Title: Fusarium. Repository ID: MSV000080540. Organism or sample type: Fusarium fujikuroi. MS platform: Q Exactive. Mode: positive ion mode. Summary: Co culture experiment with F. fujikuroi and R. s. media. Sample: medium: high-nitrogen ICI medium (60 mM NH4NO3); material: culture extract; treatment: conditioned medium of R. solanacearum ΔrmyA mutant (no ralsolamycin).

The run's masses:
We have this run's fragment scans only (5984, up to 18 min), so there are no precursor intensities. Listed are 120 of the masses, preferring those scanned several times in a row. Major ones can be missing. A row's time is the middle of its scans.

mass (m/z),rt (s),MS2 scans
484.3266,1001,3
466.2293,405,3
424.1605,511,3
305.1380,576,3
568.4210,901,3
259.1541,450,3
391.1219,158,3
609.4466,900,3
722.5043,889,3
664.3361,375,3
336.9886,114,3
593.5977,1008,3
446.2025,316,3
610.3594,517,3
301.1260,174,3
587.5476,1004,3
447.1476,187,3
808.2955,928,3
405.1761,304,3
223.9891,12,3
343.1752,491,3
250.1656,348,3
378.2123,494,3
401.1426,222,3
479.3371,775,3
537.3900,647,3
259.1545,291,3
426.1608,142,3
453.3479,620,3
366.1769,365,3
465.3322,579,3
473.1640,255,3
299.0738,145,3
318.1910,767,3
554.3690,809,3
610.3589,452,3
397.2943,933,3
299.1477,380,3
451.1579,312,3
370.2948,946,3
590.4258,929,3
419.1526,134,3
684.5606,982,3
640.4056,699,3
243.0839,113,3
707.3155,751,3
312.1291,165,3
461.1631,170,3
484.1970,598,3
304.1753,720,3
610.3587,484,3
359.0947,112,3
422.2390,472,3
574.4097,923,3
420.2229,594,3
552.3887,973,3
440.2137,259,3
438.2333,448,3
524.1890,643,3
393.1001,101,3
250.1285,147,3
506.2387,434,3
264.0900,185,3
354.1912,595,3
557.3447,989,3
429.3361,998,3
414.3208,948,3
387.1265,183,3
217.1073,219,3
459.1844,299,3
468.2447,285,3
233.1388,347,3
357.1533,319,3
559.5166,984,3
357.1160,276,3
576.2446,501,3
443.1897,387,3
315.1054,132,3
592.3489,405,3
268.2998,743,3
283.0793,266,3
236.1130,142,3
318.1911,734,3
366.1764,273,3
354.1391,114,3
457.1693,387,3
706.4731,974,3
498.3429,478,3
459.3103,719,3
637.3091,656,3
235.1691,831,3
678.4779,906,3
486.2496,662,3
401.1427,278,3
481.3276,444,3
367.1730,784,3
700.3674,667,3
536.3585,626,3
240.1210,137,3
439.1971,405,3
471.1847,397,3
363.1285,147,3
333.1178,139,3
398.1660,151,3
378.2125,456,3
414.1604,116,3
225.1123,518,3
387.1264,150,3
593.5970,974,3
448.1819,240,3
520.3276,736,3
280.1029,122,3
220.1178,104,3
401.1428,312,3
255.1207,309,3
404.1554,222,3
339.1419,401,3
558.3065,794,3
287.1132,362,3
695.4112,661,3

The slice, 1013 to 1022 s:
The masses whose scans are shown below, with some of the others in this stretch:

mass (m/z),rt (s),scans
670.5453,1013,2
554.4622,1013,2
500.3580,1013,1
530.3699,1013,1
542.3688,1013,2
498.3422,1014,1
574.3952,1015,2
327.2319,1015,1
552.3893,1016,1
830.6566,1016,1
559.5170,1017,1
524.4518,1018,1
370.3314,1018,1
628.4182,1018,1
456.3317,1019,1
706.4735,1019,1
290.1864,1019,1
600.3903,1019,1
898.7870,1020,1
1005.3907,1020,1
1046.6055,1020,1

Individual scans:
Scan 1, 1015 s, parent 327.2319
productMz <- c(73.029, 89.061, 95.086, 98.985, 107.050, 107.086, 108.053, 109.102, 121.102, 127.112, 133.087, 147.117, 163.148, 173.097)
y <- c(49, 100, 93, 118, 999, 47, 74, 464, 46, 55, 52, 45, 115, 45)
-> Composition C22H31O2+; not identified further. Estimated probability 0.99.
Peaks:
- 73.029 C3H5O2+
- 95.086 C7H11+
- 107.050 C7H7O+
- 107.086 C8H11+
- 109.102 C8H13+
- 121.102 C9H13+
- 127.112 C8H15O+
- 147.117 C11H15+ loss of C11H16O2
- 163.148 C12H19+ loss of C10H12O2
- 173.097 C12H13O+ loss of C10H18O

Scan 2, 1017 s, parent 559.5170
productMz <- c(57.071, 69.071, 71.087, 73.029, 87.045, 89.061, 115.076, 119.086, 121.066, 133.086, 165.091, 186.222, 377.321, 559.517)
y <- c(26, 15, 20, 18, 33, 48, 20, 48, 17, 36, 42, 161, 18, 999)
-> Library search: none. No confident formula. Low-mass fragments fit 121.066 C8H9O+, 119.086 C9H11+, 89.061 C4H9O2+, 87.045 C4H7O2+, 73.029 C3H5O2+, 71.087 C5H11+, 69.071 C5H9+, 57.071 C4H9+. Commonly read as 89.061 (polyethylene glycol unit), though other structures fit.

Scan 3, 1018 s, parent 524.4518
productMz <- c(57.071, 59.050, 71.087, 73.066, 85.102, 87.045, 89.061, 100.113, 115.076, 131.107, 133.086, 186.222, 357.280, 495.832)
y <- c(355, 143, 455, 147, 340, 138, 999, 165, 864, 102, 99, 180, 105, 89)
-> [M+NH4]+ of C28H58O7; a weak lead is CCCCCCCCCCCCCCCCOCCOCCOCCOCCOCCOCCO or something close to it. Estimated probability 0.52. Class: Organooxygen compounds.
Possible structures for C28H58O7 [M+NH4]+ (probability):
- 0.16 CCCCCCCCCCCCCCCCOCCOCCOCCOCCOCCOCCO
- 0.06 CCCCCCCCCCCCCCOCC(C)OCC(C)OCCOCCOCCOCCO
- 0.05 CCCCCCCCCCCCOCC(C)OCC(C)OCC(C)OCC(C)OCCOCCO
- 0.03 CCCCCCCCCCCCCOCC(C)OCC(C)OCC(C)OCCOCCOCCO
- 0.70 not listed
Peaks:
- 57.071 C4H9+
- 59.050 C3H7O+
- 71.087 C5H11+
- 73.066 C4H9O+
- 85.102 C6H13+
- 87.045 C4H7O2+
- 115.076 C6H11O2+
- 131.107 C7H15O2+
- 186.222 C12H28N+

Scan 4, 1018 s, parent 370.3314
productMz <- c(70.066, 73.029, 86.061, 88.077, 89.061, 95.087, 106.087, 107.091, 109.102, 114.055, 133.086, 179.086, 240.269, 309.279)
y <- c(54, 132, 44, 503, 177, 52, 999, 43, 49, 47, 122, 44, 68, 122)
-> Likely the lipid FA 18:1 amide of diethanolamine (C22H43NO3, [M+H]+). Estimated probability 0.80.
Peaks:
- 70.066 C4H8N+
- 73.029 C3H5O2+
- 86.061 C4H8NO+
- 88.077 C4H10NO+
- 95.087 C7H11+
- 106.087 C4H12NO2+
- 109.102 C8H13+
- 114.055 C5H8NO2+
- 240.269 C16H34N+ loss of C6H10O3
- 309.279 C20H37O2+ loss of C2H7NO

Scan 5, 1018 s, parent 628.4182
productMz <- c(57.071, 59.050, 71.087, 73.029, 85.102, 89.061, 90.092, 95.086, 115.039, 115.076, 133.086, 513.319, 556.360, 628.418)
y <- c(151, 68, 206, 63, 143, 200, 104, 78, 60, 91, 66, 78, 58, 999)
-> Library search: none. No confident formula. Low-mass fragments fit 115.039 C5H7O3+, 95.086 C7H11+, 90.092 C4H12NO+, 89.061 C4H9O2+, 85.102 C6H13+, 73.029 C3H5O2+, 71.087 C5H11+, 59.050 C3H7O+, 57.071 C4H9+. Commonly read as 89.061 (polyethylene glycol unit), though other structures fit.

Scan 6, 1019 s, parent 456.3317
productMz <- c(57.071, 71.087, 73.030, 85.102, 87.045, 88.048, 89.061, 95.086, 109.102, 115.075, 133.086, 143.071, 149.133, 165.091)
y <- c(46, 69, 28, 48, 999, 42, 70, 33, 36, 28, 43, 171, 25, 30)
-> Ion C25H46NO6+, likely [M+NH4]+ of C25H42O6; structure open. Estimated probability 0.75.
Peaks:
- 57.071 C4H9+
- 71.087 C5H11+
- 85.102 C6H13+
- 87.045 C4H7O2+

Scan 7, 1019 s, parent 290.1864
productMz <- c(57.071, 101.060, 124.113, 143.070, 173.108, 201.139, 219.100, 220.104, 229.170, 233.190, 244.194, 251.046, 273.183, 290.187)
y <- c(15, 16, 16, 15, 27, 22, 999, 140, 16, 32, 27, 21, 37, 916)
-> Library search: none. Tentative formulas, best first: C16H24N3O2+, score 0.28.

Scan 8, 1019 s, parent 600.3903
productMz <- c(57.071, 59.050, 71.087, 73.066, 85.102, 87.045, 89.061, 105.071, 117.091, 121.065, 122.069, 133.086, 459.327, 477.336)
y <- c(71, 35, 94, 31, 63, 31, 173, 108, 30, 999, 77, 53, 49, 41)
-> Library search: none. Tentative formulas, best first: C35H54NO7+, score 0.60. Under C35H54NO7+: fragments: 477.336 C32H45O3+, 459.327 C32H43O2+, 121.065 C8H9O+, 105.071 C8H9+, 85.102 C6H13+, 71.087 C5H11+, 57.071 C4H9+.

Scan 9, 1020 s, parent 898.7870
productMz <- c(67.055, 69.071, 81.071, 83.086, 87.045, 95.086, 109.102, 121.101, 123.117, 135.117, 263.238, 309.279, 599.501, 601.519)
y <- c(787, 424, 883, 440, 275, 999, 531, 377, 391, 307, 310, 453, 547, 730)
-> Composition C57H104NO6+; not identified further. Estimated probability 1.00.
Peaks:
- 67.055 C5H7+
- 69.071 C5H9+
- 81.071 C6H9+
- 83.086 C6H11+
- 87.045 C4H7O2+
- 95.086 C7H11+
- 109.102 C8H13+
- 121.101 C9H13+
- 123.117 C9H15+
- 135.117 C10H15+
- 263.238 C18H31O+
- 309.279 C20H37O2+
- 601.519 C39H69O4+

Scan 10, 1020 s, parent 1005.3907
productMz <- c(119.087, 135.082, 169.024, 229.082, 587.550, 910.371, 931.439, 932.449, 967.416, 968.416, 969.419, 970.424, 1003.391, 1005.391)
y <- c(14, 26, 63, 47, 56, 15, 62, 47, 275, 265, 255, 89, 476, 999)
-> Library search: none. No confident formula. Mass differences fit HCl to 969.419. Low-mass fragments fit 135.082 C9H11O+.

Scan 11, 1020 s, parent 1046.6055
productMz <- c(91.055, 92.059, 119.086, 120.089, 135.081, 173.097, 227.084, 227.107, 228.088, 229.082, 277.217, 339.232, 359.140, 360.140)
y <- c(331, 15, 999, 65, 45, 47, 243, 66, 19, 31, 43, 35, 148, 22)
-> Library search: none. No confident formula. Low-mass fragments fit 119.086 C9H11+, 91.055 C7H7+. Commonly read as 91.055 (benzyl or tropylium), though other structures fit.

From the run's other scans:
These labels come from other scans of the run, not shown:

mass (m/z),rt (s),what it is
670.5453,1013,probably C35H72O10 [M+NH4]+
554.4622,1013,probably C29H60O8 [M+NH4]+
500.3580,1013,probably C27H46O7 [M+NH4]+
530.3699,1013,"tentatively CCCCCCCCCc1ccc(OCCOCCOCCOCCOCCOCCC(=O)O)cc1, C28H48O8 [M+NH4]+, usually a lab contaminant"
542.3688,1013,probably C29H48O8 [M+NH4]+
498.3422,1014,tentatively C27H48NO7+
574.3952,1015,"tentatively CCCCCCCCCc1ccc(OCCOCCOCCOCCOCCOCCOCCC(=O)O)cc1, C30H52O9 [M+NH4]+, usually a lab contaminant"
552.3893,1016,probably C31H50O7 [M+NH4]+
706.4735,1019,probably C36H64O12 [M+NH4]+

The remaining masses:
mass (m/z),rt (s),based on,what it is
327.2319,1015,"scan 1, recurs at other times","C22H31O2+ (perhaps background, or a peak's tail)"
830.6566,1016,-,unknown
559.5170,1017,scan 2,unknown
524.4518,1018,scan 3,"tentatively CCCCCCCCCCCCCCCCOCCOCCOCCOCCOCCOCCO or an isomer, C28H58O7 [M+NH4]+, usually a lab contaminant"
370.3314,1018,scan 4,"likely FA 18:1 amide of diethanolamine, C22H43NO3 [M+H]+, usually a lab contaminant"
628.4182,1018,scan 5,unknown
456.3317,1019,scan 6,probably C25H42O6 [M+NH4]+
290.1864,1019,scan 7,unknown
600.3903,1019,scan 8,unknown
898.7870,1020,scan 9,C57H104NO6+
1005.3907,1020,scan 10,unknown
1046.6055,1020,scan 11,unknown